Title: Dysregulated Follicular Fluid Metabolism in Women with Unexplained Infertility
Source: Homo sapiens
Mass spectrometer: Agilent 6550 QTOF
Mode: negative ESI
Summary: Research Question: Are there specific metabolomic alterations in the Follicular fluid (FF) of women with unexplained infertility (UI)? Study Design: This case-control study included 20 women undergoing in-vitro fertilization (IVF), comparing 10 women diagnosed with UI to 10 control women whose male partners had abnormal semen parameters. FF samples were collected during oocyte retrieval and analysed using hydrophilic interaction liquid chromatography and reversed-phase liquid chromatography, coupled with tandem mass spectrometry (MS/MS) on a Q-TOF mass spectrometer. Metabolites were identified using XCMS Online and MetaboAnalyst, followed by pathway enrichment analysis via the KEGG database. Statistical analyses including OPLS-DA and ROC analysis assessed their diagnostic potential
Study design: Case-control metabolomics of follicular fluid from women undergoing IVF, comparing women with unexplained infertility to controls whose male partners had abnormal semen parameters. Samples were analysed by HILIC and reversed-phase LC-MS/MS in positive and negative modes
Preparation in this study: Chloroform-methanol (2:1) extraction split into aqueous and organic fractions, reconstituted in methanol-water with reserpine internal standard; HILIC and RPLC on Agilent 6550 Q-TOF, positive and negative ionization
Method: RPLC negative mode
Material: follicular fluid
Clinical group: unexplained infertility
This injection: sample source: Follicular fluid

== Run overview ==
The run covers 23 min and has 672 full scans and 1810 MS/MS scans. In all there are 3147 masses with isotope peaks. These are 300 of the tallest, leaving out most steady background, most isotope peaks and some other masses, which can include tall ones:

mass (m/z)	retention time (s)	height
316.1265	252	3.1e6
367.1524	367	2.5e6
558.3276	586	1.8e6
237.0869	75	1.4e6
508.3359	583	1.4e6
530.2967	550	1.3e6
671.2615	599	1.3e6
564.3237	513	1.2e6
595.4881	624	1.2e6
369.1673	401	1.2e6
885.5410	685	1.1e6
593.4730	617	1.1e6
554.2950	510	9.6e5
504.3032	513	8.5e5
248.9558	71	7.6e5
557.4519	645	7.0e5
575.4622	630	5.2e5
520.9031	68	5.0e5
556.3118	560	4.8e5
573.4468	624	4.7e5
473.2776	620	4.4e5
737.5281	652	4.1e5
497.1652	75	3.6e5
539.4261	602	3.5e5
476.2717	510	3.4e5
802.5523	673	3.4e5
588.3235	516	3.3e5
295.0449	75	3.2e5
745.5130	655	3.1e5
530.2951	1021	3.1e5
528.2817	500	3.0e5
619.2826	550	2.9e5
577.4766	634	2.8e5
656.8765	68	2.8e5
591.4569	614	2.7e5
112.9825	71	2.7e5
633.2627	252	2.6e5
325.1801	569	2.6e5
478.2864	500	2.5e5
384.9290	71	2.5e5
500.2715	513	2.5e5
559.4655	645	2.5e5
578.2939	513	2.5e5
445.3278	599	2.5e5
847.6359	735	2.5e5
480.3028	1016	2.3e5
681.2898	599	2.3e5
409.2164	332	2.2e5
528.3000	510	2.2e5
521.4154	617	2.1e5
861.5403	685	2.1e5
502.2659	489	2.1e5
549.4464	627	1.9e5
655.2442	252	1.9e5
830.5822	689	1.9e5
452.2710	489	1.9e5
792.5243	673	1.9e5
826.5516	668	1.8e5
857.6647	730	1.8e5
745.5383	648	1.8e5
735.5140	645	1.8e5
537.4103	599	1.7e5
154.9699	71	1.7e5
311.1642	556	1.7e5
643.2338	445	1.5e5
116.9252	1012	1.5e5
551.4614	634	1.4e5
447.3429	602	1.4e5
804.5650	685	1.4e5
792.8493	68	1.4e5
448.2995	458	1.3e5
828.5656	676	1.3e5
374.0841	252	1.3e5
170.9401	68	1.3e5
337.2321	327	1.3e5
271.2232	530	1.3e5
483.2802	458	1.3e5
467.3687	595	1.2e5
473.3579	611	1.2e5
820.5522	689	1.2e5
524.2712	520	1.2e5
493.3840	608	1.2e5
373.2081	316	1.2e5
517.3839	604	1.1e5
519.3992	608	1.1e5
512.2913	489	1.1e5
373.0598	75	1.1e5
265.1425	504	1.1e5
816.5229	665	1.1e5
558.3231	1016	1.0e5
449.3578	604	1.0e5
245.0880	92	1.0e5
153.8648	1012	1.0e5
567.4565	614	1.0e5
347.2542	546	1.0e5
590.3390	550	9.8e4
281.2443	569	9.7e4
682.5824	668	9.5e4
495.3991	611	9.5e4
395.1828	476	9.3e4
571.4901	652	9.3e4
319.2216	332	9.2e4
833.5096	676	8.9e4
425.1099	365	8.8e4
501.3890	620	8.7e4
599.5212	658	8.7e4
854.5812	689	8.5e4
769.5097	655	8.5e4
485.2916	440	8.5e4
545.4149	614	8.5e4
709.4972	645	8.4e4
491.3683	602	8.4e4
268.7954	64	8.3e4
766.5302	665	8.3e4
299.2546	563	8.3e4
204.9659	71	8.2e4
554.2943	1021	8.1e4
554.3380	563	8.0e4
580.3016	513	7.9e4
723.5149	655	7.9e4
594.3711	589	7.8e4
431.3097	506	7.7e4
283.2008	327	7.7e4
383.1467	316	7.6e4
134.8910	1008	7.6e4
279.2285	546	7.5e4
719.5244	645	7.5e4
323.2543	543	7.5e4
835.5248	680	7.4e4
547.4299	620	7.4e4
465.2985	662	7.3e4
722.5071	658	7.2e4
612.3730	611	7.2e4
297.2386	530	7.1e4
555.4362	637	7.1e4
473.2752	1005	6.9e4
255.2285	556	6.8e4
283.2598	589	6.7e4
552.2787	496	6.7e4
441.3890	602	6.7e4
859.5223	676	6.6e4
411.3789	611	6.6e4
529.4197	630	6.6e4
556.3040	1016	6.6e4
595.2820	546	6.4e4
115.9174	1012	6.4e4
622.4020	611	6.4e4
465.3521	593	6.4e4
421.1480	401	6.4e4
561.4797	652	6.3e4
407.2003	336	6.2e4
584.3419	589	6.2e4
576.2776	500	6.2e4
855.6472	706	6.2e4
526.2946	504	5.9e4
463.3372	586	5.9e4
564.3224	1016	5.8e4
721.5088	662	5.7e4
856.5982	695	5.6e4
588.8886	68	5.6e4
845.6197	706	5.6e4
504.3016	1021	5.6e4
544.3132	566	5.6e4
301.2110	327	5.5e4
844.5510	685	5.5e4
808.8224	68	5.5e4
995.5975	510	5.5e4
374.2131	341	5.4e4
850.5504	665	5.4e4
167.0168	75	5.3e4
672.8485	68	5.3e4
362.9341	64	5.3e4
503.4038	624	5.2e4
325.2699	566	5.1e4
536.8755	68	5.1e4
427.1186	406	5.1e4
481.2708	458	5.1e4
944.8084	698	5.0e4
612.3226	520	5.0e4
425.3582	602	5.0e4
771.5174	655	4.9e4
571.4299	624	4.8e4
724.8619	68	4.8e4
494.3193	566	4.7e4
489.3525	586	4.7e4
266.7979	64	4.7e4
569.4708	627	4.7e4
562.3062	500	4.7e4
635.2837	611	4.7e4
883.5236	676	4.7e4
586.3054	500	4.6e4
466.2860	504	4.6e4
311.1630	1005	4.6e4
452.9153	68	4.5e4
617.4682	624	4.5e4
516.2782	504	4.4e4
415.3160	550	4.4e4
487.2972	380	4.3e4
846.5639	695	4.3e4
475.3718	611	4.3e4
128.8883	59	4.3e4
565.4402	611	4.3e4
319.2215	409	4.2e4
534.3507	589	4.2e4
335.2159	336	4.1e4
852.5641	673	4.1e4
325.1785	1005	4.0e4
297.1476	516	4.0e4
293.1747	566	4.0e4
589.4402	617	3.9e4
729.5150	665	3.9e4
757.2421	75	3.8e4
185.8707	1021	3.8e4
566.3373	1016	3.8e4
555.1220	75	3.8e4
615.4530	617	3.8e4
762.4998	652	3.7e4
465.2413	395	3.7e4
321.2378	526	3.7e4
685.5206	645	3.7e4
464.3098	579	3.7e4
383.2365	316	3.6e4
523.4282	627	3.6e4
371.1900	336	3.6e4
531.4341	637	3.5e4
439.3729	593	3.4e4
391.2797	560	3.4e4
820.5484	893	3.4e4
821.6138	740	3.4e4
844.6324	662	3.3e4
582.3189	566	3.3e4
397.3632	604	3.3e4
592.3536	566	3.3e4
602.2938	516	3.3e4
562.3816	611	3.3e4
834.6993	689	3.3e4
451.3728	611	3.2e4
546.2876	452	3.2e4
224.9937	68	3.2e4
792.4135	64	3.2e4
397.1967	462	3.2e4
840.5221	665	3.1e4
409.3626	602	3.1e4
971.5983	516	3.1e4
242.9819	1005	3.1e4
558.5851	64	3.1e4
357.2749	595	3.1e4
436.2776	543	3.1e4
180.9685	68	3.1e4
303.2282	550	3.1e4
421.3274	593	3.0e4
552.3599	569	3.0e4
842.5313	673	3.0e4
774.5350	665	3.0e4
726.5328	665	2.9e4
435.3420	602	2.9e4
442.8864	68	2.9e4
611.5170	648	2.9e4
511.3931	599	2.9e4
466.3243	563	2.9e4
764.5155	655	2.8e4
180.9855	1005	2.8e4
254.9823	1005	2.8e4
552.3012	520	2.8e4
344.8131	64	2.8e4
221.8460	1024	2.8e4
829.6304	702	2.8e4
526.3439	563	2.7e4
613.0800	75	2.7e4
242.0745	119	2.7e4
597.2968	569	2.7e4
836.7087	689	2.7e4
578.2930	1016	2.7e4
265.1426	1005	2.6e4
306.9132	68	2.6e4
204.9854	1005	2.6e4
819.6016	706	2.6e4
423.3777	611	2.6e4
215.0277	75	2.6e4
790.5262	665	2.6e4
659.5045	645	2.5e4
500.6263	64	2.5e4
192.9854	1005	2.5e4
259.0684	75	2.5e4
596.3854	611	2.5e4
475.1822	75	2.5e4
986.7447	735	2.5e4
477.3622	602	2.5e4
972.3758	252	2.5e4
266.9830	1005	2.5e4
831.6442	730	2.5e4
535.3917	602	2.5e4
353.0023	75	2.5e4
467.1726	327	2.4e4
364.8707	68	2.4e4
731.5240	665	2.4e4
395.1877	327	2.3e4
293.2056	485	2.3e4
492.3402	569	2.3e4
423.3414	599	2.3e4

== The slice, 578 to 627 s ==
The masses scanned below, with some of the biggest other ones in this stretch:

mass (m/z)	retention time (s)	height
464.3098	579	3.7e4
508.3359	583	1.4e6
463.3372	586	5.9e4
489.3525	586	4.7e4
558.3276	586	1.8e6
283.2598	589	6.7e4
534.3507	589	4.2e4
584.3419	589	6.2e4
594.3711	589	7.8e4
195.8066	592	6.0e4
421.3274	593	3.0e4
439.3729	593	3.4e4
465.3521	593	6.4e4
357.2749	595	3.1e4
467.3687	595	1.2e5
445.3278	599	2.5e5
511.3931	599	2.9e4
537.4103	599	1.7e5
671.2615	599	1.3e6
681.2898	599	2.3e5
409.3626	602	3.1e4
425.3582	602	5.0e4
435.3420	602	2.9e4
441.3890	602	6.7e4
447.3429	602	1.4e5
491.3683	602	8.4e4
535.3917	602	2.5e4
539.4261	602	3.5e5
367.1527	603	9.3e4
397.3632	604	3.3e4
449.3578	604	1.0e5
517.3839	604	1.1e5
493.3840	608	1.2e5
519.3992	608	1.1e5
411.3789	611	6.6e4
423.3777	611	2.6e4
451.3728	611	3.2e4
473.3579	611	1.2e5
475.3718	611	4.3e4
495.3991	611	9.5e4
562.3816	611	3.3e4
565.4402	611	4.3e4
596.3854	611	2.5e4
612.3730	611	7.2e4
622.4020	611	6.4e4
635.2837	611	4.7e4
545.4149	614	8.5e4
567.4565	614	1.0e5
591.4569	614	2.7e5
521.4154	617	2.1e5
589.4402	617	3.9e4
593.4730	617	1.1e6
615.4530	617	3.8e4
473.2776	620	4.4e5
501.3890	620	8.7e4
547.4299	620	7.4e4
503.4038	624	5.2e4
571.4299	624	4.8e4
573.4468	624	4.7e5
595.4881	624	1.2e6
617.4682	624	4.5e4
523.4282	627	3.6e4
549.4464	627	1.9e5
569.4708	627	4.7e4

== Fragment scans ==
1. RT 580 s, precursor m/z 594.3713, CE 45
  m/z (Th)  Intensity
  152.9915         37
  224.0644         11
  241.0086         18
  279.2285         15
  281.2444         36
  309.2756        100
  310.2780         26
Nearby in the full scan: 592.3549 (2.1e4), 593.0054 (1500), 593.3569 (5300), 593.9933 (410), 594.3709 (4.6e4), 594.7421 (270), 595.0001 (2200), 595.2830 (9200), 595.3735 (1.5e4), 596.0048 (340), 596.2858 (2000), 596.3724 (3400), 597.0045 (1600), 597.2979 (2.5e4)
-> Ion C29H57NO9P-, likely [M+HCOO]- of C28H56NO7P; structure open.

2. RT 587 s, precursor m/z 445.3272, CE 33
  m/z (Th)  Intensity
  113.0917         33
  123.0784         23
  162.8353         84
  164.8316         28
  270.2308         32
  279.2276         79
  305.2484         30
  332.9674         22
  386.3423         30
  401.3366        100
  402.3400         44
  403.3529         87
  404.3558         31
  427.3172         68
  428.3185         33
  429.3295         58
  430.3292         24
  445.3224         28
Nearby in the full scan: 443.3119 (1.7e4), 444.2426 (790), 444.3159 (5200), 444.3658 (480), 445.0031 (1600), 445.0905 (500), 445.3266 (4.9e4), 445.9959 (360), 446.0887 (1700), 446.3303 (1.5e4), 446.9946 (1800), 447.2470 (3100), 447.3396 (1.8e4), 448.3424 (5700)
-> Mass differences fit H2O to 427.3172, CO2 to 401.3366.

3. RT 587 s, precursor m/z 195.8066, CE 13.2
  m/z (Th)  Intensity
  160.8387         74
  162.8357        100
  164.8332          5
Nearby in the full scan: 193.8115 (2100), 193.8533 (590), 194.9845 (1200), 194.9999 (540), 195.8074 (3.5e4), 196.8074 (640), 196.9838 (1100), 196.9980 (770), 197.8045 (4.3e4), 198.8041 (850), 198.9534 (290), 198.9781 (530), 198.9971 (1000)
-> Likely inorganic or metal-containing ion.

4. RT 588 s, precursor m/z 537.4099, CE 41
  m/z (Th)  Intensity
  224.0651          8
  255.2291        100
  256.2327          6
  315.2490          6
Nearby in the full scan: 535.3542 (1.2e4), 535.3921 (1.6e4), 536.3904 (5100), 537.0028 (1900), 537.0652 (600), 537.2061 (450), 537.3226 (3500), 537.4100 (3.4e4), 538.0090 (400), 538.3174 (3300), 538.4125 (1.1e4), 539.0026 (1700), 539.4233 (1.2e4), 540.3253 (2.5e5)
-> Not annotated.

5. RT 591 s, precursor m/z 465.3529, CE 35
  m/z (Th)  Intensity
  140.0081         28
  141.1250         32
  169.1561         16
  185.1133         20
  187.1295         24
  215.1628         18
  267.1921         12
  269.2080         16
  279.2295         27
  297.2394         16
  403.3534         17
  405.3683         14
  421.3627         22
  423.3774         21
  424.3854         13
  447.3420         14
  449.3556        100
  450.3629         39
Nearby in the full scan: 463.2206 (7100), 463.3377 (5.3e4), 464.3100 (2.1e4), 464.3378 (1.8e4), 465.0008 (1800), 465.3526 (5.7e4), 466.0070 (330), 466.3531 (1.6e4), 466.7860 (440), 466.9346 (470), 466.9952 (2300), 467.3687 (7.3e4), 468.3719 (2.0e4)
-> Tentative composition C28H49O5-. A better scan would help confirm this. Much of the strong signal is not assigned to this ion.

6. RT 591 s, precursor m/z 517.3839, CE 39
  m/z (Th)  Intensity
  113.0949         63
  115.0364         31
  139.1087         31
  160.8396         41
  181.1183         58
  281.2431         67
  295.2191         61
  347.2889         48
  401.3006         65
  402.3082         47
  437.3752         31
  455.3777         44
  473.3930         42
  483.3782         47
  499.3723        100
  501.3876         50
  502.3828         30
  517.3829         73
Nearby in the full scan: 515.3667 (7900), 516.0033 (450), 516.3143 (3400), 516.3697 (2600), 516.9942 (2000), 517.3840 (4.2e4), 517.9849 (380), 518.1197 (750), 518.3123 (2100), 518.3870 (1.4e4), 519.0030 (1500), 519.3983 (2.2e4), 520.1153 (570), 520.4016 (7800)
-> Mass differences fit H2O to 499.3723, CO2 to 473.3930.

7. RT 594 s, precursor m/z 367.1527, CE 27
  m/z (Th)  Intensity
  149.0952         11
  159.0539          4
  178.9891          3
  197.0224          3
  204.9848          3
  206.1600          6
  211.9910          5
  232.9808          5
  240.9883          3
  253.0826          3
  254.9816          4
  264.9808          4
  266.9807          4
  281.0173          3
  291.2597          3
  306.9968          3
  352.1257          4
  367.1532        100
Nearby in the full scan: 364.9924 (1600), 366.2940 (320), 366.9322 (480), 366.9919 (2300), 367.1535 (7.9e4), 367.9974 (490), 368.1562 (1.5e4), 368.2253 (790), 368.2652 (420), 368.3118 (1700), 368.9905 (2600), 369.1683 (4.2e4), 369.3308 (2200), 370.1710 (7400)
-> Tentative composition C22H23O5-.

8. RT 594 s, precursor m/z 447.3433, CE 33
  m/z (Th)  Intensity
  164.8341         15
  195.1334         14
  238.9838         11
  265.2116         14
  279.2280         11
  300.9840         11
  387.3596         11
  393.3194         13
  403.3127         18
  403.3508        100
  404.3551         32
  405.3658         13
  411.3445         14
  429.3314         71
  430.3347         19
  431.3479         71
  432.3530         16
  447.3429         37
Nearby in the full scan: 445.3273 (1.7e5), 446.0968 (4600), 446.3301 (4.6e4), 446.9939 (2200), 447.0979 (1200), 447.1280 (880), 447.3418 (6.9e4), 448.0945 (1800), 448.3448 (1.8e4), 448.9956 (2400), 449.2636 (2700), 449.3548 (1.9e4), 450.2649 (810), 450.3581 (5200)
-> Tentative composition C28H47O4-. A better scan would help confirm this. Much of the strong signal is not assigned to this ion.

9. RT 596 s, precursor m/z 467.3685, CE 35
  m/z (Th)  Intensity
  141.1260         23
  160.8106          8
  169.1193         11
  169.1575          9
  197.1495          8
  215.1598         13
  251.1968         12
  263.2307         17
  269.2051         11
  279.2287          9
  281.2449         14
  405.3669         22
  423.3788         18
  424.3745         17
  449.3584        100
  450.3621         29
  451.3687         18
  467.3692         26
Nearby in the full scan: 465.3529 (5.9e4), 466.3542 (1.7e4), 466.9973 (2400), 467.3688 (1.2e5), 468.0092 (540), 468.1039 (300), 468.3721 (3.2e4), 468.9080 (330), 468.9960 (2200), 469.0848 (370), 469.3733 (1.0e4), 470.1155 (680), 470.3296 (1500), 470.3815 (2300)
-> Tentative composition C28H51O5-. A better scan would help confirm this. Much of the strong signal is not assigned to this ion.

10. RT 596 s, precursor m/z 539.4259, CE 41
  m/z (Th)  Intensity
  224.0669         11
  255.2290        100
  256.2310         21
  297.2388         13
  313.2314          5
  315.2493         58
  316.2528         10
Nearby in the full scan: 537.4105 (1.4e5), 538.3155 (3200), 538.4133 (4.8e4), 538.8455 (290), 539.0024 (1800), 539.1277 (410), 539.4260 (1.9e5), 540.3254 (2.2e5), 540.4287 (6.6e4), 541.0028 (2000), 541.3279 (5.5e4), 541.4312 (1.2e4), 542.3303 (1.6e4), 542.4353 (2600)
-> The ion is C32H59O6-. A better scan would help confirm this. Much of the strong signal is not assigned to this ion.

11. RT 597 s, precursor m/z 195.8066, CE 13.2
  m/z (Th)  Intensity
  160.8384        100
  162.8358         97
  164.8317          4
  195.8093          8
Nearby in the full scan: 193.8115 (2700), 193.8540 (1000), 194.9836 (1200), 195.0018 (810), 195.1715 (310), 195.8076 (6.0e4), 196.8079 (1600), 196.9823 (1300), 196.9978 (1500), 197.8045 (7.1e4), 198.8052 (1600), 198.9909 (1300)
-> Likely inorganic or metal-containing ion.

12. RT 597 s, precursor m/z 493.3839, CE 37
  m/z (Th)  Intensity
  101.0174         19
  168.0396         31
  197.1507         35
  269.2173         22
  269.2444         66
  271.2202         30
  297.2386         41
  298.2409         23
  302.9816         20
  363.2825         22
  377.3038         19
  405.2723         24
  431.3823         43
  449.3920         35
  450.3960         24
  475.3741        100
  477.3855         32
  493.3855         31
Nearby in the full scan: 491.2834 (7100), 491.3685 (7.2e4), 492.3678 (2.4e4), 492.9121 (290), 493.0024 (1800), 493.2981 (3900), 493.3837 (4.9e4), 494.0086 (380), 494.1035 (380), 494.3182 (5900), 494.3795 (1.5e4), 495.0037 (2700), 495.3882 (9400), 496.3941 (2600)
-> Mass differences fit H2O to 475.3741, CO2 to 449.3920.

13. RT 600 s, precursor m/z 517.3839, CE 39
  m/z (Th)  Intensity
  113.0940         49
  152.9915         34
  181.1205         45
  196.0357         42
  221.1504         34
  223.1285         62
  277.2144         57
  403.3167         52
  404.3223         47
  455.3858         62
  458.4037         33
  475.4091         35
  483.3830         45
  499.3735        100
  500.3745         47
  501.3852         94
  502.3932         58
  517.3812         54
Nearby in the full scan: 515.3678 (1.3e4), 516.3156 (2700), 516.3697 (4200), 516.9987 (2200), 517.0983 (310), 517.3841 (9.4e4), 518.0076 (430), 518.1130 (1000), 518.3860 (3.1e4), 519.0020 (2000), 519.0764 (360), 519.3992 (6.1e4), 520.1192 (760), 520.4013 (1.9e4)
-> Tentative composition C30H54NaO5-. This ion alone may not settle the call.

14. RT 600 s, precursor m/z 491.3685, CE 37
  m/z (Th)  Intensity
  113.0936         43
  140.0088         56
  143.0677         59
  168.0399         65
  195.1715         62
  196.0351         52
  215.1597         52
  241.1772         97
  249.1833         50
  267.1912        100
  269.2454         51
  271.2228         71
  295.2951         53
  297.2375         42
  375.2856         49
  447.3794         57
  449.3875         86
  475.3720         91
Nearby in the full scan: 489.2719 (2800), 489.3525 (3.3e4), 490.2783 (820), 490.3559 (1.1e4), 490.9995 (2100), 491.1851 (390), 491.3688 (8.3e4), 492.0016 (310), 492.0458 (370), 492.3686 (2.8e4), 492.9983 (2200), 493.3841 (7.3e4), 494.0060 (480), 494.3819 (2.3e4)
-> Mass differences fit CO2 to 447.3794.

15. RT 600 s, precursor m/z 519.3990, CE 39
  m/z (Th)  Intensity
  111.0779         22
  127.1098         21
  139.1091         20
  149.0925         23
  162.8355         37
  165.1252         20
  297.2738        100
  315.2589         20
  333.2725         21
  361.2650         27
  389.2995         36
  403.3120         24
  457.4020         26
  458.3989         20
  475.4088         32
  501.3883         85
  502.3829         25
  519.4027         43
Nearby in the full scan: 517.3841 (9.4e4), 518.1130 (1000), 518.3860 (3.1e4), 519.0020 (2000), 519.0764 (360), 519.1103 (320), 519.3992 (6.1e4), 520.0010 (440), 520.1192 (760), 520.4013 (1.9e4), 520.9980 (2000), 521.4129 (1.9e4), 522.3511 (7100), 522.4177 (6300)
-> Mass differences fit H2O to 501.3883, CO2 to 475.4088.

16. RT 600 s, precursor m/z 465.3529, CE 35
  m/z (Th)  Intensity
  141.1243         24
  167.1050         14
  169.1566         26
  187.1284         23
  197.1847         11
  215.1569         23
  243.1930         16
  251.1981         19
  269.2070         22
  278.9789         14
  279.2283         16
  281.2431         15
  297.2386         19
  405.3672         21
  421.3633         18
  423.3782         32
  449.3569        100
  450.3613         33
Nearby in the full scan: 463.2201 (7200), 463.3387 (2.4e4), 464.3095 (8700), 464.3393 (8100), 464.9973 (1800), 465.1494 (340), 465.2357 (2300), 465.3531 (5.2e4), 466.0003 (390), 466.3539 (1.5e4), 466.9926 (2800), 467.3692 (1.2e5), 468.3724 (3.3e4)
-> Tentative composition C28H49O5-. This ion alone may not settle the call. Much of the strong signal is not assigned to this ion.

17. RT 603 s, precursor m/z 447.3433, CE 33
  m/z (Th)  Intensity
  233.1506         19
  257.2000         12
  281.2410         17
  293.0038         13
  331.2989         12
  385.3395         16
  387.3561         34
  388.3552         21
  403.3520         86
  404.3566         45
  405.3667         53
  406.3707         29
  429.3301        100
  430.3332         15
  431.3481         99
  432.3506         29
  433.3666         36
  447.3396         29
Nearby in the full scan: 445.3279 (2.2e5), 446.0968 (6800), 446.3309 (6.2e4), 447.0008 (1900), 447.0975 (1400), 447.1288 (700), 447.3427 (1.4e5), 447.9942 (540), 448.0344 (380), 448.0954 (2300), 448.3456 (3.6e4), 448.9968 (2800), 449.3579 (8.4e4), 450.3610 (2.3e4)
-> Tentative composition C28H47O4-. A better scan would help confirm this. Much of the strong signal is not assigned to this ion.

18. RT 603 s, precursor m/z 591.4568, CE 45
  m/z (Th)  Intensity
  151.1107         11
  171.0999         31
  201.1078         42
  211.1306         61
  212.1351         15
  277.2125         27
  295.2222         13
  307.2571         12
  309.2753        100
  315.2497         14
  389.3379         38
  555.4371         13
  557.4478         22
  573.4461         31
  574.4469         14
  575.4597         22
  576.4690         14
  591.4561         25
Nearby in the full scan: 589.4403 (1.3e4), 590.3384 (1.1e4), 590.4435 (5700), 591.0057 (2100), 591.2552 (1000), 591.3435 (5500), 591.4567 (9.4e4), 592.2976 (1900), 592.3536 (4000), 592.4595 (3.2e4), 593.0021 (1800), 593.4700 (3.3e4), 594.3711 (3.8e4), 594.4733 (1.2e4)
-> Tentative composition C36H63O6-. The call may need more than this one scan. Much of the strong signal is not assigned to this ion.

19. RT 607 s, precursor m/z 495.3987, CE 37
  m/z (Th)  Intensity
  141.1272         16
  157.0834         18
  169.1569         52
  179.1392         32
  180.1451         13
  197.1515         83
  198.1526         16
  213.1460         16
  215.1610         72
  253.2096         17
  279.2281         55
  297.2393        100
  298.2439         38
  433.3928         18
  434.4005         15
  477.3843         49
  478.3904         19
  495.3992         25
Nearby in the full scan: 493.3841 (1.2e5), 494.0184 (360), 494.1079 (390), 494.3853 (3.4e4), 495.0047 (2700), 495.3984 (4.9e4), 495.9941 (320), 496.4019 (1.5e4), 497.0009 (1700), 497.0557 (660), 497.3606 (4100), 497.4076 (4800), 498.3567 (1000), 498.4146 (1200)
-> No annotation.

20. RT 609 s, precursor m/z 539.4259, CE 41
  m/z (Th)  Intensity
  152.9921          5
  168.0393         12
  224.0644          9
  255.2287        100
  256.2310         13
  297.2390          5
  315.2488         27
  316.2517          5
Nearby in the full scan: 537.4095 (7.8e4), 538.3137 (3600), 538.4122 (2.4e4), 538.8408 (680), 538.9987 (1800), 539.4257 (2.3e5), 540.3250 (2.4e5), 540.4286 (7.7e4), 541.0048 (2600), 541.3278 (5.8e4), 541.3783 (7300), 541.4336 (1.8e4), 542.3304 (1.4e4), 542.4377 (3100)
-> Tentative composition C32H59O6-. A better scan would help confirm this. Much of the strong signal is not assigned to this ion.

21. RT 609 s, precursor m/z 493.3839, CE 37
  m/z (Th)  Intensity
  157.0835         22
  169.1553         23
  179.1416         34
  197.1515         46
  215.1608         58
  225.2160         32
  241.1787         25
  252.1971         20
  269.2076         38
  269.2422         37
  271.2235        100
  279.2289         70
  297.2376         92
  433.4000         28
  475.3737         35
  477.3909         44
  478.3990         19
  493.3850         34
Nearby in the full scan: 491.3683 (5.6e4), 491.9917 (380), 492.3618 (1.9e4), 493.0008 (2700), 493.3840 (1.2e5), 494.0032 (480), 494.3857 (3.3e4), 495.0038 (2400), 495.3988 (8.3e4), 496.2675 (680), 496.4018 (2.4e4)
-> Tentative composition C30H53O5-. A better scan would help confirm this. Much of the strong signal is not assigned to this ion.

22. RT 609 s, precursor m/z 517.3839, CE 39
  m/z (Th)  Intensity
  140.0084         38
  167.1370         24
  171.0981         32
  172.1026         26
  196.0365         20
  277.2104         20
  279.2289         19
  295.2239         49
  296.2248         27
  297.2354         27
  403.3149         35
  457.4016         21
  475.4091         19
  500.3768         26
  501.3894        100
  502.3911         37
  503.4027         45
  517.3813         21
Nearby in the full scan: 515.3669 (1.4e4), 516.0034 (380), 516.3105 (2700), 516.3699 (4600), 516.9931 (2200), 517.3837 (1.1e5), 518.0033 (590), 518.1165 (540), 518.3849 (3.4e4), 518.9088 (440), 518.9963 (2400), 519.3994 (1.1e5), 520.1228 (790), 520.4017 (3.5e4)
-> The ion is C30H54NaO5-. This ion alone may not settle the call.

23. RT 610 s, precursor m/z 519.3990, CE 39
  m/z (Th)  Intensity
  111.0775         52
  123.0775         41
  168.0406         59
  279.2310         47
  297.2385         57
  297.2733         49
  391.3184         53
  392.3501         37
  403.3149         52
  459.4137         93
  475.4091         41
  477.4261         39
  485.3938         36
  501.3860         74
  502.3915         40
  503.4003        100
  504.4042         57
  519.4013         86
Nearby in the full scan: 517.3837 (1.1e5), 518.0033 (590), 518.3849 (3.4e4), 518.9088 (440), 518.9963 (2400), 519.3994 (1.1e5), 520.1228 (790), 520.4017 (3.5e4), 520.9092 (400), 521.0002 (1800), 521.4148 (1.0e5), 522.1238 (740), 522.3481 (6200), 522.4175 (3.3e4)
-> Mass differences fit H2O to 501.3860, CO2 to 475.4091. Formula candidates: C27H55N2O7-, score 0.33.

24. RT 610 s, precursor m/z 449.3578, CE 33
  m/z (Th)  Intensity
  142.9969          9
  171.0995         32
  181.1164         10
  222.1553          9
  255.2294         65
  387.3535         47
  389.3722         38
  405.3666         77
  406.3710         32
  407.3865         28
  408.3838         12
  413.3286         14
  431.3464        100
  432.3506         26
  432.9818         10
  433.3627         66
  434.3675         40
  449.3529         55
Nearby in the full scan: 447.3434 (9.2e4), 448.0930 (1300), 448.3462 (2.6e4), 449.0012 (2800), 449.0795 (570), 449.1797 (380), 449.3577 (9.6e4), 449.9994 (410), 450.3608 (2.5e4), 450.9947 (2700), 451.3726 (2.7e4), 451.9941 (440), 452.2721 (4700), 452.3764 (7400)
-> Mass differences fit H2O to 431.3464, CO2 to 405.3666. Formula candidates: C23H49N2O6-, score 0.25.

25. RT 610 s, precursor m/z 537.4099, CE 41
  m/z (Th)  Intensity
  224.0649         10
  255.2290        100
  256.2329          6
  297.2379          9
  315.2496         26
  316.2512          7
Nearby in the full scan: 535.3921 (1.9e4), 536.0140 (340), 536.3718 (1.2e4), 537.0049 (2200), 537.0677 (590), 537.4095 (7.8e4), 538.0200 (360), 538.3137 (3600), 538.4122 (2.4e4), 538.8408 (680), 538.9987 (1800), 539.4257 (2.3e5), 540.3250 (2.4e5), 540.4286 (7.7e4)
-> Unknown.

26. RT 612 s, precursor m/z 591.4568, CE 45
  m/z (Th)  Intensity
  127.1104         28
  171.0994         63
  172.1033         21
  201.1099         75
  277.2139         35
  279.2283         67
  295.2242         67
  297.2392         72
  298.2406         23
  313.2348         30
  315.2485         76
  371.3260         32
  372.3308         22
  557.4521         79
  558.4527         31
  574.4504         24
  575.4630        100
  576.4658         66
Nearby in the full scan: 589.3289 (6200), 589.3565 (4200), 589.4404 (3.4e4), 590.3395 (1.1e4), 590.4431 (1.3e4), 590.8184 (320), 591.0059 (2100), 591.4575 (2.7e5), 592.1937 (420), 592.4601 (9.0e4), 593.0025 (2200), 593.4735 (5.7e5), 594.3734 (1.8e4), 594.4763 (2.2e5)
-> Tentative composition C36H63O6-. The call may need more than this one scan. Much of the strong signal is not assigned to this ion.

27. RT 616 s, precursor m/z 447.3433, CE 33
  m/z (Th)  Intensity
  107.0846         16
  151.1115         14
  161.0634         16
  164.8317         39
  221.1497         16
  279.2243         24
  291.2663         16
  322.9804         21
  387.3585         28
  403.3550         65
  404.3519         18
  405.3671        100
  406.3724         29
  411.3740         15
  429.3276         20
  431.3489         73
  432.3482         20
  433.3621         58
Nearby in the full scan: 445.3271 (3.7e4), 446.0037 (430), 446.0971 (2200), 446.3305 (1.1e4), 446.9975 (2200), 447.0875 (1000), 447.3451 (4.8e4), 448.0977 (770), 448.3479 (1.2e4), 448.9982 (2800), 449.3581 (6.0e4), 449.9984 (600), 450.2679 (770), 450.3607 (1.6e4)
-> Mass differences fit CO2 to 403.3550.

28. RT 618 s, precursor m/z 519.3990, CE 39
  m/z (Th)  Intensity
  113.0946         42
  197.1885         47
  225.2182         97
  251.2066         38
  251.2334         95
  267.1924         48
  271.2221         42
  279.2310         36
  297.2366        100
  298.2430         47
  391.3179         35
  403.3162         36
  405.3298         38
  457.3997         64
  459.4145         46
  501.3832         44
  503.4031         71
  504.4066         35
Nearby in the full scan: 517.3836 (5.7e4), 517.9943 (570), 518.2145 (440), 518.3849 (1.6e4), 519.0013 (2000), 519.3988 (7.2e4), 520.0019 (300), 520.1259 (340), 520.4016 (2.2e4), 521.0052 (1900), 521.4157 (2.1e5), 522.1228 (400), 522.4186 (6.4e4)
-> Unassigned.

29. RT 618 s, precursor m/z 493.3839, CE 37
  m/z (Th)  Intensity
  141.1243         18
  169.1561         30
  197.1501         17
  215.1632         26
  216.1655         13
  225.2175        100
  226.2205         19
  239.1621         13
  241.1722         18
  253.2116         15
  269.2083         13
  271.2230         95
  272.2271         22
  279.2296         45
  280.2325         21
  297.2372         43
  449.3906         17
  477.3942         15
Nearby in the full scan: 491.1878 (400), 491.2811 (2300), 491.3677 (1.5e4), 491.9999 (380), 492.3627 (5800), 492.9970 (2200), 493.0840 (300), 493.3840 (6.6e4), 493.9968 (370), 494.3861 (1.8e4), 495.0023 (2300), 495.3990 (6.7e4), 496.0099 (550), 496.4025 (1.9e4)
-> Tentative composition C30H53O5-. A better scan would help confirm this. Much of the strong signal is not assigned to this ion.

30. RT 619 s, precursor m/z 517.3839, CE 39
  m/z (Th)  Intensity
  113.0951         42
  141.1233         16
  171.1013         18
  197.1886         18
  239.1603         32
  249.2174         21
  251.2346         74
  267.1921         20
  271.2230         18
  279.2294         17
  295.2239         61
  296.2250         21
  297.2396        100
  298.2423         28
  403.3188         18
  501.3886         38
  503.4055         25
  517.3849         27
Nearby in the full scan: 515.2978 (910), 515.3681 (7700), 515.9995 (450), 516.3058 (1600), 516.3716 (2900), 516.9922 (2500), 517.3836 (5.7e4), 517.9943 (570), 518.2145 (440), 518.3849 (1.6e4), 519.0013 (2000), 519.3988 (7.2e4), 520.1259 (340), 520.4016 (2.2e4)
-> Ion C30H54NaO5-, likely [M+Na-2H]- of C30H56O5; structure open. This ion alone may not settle the call.
Peak formulas, by exact mass:
517.3849 C30H54NaO5- precursor
403.3188 C26H43O3-
267.1921 C14H28NaO3-
249.2174 C15H30NaO-
239.1603 C12H24NaO3-
197.1886 C13H25O-
171.1013 C9H15O3-

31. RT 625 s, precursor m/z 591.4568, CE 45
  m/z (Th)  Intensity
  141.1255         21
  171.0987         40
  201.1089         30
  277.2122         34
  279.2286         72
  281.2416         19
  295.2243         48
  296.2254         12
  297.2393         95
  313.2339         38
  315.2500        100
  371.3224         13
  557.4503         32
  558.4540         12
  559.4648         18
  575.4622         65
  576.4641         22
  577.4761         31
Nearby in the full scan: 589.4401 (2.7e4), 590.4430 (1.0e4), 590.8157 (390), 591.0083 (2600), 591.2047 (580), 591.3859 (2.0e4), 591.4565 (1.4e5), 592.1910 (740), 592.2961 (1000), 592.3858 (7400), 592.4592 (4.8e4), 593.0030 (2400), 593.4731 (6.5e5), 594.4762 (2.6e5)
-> Tentative composition C36H63O6-. This ion alone may not settle the call. Much of the strong signal is not assigned to this ion.

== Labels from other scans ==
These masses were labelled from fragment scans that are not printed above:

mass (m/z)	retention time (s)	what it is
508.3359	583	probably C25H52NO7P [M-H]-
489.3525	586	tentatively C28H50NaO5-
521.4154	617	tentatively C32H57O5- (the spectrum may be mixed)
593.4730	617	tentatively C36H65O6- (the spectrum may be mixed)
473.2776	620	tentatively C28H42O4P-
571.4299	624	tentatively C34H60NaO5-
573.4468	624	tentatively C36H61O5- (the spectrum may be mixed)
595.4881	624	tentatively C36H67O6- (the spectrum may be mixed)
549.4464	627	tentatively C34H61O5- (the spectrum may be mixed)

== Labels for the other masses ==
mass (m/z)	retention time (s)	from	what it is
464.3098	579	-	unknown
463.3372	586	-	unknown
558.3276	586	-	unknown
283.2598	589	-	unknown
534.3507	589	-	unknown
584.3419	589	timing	probably [M+Cl]- of the molecule that gives 594.3711 (C28H56NO7P)
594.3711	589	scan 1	probably C28H56NO7P [M+HCOO]-
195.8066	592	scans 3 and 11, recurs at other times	probably an inorganic or metal-containing ion (perhaps background, or a peak's tail)
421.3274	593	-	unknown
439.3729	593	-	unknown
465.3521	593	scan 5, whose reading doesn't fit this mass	unknown
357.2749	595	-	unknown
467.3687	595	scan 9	tentatively C28H51O5- (the spectrum may be mixed)
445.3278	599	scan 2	unknown
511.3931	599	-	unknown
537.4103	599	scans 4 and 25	unknown
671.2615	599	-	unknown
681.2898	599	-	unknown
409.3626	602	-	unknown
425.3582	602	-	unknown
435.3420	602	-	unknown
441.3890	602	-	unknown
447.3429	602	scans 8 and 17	tentatively C28H47O4- (the spectrum may be mixed)
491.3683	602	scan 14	unknown
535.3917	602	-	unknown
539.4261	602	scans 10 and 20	probably C32H59O6- (the spectrum may be mixed)
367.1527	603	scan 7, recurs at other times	tentatively C22H23O5- (perhaps background, or a peak's tail)
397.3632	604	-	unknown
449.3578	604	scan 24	unknown
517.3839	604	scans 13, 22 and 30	probably C30H56O5 [M+Na-2H]-
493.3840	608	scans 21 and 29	tentatively C30H53O5- (the spectrum may be mixed)
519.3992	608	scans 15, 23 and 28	unknown
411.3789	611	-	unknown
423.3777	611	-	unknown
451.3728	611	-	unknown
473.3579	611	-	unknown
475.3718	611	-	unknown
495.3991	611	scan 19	unknown
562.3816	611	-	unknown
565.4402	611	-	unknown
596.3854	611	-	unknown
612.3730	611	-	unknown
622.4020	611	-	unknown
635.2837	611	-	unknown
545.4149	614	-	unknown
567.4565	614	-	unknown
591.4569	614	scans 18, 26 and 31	tentatively C36H63O6- (the spectrum may be mixed)
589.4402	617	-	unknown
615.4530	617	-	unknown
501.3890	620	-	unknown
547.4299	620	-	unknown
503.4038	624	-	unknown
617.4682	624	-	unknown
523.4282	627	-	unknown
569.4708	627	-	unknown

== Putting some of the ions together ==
- At 589 s, 2 masses probably come from one molecule, C28H56NO7P: 594.3711 [M+HCOO]- and 584.3419 [M+Cl]-.